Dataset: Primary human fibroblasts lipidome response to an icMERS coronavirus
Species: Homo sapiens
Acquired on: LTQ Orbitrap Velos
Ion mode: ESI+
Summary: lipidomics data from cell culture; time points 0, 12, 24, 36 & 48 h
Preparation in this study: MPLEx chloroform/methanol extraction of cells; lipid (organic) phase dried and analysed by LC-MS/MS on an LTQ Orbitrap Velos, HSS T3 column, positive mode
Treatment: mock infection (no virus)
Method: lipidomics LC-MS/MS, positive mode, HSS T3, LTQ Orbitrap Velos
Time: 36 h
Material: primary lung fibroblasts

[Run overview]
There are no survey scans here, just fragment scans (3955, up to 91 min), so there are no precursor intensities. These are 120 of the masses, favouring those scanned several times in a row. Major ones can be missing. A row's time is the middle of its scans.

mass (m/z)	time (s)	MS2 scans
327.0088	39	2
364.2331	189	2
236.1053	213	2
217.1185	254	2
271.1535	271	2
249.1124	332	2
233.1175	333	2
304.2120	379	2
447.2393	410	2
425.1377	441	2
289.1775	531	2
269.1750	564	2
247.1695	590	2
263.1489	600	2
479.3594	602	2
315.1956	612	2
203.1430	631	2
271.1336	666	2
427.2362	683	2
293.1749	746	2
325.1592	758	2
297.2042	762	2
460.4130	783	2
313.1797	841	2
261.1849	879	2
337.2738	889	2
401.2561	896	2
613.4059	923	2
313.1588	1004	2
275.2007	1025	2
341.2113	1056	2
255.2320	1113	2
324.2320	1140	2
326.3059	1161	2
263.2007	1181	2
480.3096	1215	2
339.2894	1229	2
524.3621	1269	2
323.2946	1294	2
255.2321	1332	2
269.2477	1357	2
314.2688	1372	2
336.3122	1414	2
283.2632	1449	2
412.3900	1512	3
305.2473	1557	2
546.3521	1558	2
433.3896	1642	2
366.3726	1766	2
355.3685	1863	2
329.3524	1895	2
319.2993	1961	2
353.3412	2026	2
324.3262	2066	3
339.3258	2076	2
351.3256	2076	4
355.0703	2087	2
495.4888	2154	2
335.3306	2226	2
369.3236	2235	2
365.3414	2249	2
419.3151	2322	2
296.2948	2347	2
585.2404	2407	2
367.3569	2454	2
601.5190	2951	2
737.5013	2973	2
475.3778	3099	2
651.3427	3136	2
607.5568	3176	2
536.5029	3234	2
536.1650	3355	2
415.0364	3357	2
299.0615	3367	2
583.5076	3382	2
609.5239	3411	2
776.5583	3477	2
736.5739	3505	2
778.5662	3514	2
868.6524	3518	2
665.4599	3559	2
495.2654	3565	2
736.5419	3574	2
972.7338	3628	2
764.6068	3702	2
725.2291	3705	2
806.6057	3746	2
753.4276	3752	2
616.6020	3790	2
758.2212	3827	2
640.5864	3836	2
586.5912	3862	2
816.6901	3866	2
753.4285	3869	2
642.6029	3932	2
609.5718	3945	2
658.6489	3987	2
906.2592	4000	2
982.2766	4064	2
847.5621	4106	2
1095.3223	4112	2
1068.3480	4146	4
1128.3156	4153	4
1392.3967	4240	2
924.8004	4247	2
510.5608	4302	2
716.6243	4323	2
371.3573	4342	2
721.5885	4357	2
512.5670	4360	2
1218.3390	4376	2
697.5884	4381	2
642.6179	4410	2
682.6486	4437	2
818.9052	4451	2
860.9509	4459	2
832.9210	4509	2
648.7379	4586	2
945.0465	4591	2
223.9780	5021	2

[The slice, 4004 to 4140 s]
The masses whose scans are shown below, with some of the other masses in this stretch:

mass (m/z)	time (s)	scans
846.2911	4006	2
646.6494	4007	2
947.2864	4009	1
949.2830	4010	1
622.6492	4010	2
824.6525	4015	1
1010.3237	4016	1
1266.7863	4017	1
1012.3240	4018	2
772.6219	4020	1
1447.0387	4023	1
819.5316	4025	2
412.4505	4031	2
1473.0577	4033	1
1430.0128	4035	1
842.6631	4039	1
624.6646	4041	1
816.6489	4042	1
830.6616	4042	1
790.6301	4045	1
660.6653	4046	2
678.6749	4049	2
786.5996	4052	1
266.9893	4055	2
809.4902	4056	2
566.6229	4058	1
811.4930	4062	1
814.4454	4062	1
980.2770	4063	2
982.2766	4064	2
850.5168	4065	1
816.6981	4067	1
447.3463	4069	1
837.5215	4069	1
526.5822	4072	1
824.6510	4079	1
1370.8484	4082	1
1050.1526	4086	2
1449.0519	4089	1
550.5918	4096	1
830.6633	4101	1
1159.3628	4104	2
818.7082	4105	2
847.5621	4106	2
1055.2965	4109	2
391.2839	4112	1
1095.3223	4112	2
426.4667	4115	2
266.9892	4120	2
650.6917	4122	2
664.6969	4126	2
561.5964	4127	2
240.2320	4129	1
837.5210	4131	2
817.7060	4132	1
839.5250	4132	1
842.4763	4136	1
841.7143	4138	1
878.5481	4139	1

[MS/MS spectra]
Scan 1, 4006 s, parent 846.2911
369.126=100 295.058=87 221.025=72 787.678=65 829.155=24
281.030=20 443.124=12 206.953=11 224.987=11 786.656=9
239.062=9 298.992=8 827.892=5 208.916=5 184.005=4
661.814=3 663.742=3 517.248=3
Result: Reads as siloxane background ion. A better scan would help confirm this. Confidence 0.93.

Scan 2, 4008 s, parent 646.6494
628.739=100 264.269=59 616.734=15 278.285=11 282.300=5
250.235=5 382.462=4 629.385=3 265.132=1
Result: Level 3: Cer 18:1;O2/25:0 | C43H85NO3 | [M+H-H2O]+.
Assigned peaks: 264.269: C18H34N+; 278.285: C19H36N+

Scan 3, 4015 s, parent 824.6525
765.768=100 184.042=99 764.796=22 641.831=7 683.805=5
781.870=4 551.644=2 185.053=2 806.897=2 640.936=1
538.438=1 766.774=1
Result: Ion formula probably C48H91NO7P+. A better scan would help confirm this. Some main peaks are unassigned, so the spectrum may be mixed.

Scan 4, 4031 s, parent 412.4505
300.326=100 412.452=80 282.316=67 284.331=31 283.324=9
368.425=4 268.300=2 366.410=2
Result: C27H58NO+; most likely C27H58NO as [M]+. No structure assigned. Confidence 0.92.
Assigned peaks: 282.316: C19H40N+; 284.331: C19H42N+; 300.326: C19H42NO+; 412.452: precursor

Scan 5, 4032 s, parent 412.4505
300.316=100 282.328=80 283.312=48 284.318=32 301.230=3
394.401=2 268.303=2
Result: Composition C27H58NO+; not identified further. A better scan would help confirm this. Some main peaks are unassigned, so the spectrum may be mixed.

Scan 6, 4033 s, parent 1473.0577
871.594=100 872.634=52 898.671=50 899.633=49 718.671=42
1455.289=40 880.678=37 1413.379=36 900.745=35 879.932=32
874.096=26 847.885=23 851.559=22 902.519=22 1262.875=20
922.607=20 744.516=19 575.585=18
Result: Ion formula probably C81H152NO17P2+. A better scan would help confirm this. Some main peaks are unassigned, so the spectrum may be mixed.

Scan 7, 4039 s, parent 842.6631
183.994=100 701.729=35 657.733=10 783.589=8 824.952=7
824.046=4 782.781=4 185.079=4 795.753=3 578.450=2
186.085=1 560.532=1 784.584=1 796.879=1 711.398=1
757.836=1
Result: C48H93NO8P+; most likely C48H92NO8P as [M+H]+. No structure assigned. Confidence 0.77. Likely class: Glycerophospholipids.
Assigned peaks: 783.589: C45H84O8P+ (C3H9N lost)

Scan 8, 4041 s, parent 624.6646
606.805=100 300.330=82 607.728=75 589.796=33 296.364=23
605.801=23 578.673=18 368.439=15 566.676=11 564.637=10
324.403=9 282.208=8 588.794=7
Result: Reads as inorganic or metal-containing ion. Confidence 0.65.

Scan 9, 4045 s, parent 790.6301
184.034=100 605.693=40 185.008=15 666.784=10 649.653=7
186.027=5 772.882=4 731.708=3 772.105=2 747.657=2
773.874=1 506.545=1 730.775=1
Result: Composition C44H89NO8P+; not identified further.

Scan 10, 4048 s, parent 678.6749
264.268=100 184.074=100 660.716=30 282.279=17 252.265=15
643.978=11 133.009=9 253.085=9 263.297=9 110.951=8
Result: [M+H]+ of Cer 18:1;O2/26:0, C44H87NO3 (rule-based lipid annotation).
Assigned peaks: 264.268: C18H34N+; 282.279: C18H36NO+

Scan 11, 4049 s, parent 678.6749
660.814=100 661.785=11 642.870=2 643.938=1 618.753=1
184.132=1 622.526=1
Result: Ion formula probably C44H88NO3+. A better scan would help confirm this. Some main peaks are unassigned, so the spectrum may be mixed.

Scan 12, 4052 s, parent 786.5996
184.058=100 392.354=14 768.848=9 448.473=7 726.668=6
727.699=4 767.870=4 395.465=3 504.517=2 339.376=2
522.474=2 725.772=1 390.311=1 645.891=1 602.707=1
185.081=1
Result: Ion formula probably C44H85NO8P+. A better scan would help confirm this.

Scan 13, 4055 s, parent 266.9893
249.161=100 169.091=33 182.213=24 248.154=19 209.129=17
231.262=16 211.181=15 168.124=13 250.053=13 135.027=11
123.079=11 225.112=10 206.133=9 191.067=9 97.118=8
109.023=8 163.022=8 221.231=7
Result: Reads as inorganic or metal-containing ion. A better scan would help confirm this. Confidence 0.78.

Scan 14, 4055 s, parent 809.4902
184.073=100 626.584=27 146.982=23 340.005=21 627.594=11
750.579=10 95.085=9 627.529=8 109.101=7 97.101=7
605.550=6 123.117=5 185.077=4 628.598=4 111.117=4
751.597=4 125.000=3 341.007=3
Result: Fragments with one fitting formula: 123.117 C9H15+, 109.101 C8H13+, 97.101 C7H13+, 95.085 C7H11+.

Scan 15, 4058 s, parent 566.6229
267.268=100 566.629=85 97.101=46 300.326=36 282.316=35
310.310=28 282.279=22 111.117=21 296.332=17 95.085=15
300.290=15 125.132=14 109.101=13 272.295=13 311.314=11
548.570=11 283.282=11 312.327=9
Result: Ion formula probably C38H80NO+. A better scan would help confirm this. Confidence 0.72.
Assigned peaks: 95.085: C7H11+; 97.101: C7H13+; 109.101: C8H13+; 111.117: C8H15+; 125.132: C9H17+; 267.268: C18H35O+; 272.295: C17H38NO+; 282.316: C19H40N+; 296.332: C20H42N+; 300.326: C19H42NO+; 312.327: C20H42NO+; 566.629: precursor

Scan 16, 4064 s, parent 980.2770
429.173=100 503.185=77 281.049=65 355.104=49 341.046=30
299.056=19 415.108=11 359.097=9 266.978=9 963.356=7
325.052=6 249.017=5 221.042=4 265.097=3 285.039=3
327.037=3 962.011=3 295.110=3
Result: Reads as siloxane background ion. A better scan would help confirm this. Confidence 0.93.

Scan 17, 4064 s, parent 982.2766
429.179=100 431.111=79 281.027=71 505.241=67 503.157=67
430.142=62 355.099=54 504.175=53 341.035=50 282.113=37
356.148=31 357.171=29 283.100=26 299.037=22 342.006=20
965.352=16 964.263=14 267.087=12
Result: Reads as siloxane background ion. A better scan would help confirm this. Confidence 0.93.

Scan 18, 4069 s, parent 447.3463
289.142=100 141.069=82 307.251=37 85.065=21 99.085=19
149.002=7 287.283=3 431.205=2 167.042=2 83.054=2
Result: Ion formula probably C28H47O4+. A better scan would help confirm this. Some main peaks are unassigned, so the spectrum may be mixed.

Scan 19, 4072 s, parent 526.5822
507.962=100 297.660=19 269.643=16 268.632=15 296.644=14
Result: Reads as inorganic or metal-containing ion. A better scan would help confirm this. Confidence 0.78.

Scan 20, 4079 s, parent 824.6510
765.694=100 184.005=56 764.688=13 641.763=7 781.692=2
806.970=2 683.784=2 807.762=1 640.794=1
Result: Ion formula probably C48H91NO7P+. A better scan would help confirm this. Some main peaks are unassigned, so the spectrum may be mixed.

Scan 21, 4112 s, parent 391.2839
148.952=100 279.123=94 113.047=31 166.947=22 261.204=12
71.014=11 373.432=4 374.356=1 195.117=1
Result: Ion formula probably C24H39O4+. A better scan would help confirm this. Some main peaks are unassigned, so the spectrum may be mixed.

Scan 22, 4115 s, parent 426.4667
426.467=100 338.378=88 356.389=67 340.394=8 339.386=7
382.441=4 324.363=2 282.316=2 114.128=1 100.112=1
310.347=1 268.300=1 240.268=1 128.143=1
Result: Composition C28H60NO+; not identified further. Confidence 0.98. Likely class: Organonitrogen compounds.
Assigned peaks: 338.378: C23H48N+ (C5H12O lost); 340.394: C23H50N+ (C5H10O lost); 356.389: C23H50NO+ (C5H10 lost); 426.467: precursor

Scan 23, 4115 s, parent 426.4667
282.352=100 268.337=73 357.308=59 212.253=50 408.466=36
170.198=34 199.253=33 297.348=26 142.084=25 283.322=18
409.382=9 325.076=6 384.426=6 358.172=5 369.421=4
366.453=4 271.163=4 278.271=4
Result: Composition C28H60NO+; not identified further. A better scan would help confirm this. Some main peaks are unassigned, so the spectrum may be mixed.

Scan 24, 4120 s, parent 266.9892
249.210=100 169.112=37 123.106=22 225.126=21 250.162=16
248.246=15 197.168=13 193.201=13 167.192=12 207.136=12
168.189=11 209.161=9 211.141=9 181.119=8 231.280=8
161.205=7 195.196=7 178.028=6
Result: Reads as inorganic or metal-containing ion. A better scan would help confirm this. Confidence 0.78.

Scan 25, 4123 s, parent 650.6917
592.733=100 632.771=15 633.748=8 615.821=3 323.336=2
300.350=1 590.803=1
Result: Reads as inorganic or metal-containing ion. Confidence 0.80.

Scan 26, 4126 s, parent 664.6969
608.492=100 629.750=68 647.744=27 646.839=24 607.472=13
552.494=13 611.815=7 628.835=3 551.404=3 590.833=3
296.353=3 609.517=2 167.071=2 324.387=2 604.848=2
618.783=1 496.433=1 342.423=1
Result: Ion formula probably C44H90NO2+. A better scan would help confirm this. Some main peaks are unassigned, so the spectrum may be mixed.

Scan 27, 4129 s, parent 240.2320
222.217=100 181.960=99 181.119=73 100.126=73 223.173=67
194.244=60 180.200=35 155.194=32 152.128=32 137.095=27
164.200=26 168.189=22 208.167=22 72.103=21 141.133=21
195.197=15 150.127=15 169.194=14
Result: Ion formula probably C15H30NO+. Some main peaks are unassigned, so the spectrum may be mixed.

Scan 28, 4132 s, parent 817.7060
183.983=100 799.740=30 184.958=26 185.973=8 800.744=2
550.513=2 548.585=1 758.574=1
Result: Ion formula probably C47H96N2O6P+. The selected precursor is its M+2 isotope peak.

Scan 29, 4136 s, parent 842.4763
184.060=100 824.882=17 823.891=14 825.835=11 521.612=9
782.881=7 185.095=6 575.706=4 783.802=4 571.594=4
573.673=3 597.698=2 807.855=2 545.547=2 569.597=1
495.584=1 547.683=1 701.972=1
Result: Ion formula probably C41H64N9O10+. A better scan would help confirm this. Confidence 0.72.
Possible structures for C41H63N9O10 [M+H]+ (probability): NCCCC(CC(=O)NC1CCCCC1C(=O)NC(CC(=O)NC(CCC(=O)O)CC(=O)O)Cc1c[nH]c2ccccc12)NC(=O)CC(CO)NC(=O)C1CNCCC1N 11%; other 89%
Assigned peaks: 184.060: C8H10NO4+

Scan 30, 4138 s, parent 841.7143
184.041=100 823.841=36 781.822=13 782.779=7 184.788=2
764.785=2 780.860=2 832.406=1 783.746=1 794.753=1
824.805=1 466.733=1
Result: Composition C49H98N2O6P+; not identified further. A better scan would help confirm this.

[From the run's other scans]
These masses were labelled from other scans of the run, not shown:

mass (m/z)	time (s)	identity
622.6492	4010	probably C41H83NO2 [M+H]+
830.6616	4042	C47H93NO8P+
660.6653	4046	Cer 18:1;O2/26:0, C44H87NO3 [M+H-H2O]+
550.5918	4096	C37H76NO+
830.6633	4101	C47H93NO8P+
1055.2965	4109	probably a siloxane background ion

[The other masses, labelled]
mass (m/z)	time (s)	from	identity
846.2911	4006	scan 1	probably a siloxane background ion
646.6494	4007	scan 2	Cer 18:1;O2/25:0, C43H85NO3 [M+H-H2O]+
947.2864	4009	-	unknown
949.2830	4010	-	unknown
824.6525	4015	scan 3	tentatively C48H91NO7P+ (the spectrum may be mixed)
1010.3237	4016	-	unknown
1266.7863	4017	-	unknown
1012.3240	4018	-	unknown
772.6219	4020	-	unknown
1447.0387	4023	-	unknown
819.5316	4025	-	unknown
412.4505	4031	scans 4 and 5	probably C27H58NO [M]+
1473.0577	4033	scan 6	tentatively C81H152NO17P2+ (the spectrum may be mixed)
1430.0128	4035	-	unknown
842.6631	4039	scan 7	probably C48H92NO8P [M+H]+
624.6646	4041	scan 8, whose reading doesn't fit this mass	unknown
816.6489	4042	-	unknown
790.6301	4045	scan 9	probably C44H89NO8P+
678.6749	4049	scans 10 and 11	Cer 18:1;O2/26:0, C44H87NO3 [M+H]+
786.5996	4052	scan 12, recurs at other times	tentatively C44H85NO8P+ (perhaps background, or a peak's tail)
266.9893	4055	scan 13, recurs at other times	probably an inorganic or metal-containing ion (perhaps background, or a peak's tail)
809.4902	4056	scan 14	unknown
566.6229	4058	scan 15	tentatively C38H80NO+
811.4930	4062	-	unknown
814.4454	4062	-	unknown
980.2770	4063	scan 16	probably a siloxane background ion
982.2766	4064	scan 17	probably a siloxane background ion
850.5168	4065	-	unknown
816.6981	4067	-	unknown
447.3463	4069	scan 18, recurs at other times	tentatively C28H47O4+ (the spectrum may be mixed) (perhaps background, or a peak's tail)
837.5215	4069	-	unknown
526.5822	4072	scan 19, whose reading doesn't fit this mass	unknown
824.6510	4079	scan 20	tentatively C48H91NO7P+ (the spectrum may be mixed)
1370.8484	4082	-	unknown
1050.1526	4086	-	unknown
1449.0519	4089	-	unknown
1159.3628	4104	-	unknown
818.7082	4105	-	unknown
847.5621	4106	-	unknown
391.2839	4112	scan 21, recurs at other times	tentatively C24H39O4+ (the spectrum may be mixed) (perhaps background, or a peak's tail)
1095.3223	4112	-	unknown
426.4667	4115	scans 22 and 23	C28H60NO+
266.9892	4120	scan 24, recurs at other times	probably an inorganic or metal-containing ion (perhaps background, or a peak's tail)
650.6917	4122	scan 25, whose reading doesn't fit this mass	unknown
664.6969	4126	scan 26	tentatively C44H90NO2+ (the spectrum may be mixed)
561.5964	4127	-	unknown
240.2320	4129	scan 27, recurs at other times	tentatively C15H30NO+ (the spectrum may be mixed) (perhaps background, or a peak's tail)
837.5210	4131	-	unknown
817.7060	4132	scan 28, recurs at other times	perhaps an isotope peak of C47H96N2O6P+ (perhaps background, or a peak's tail)
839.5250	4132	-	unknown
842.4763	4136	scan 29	tentatively C41H64N9O10+
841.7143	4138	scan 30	probably C49H98N2O6P+
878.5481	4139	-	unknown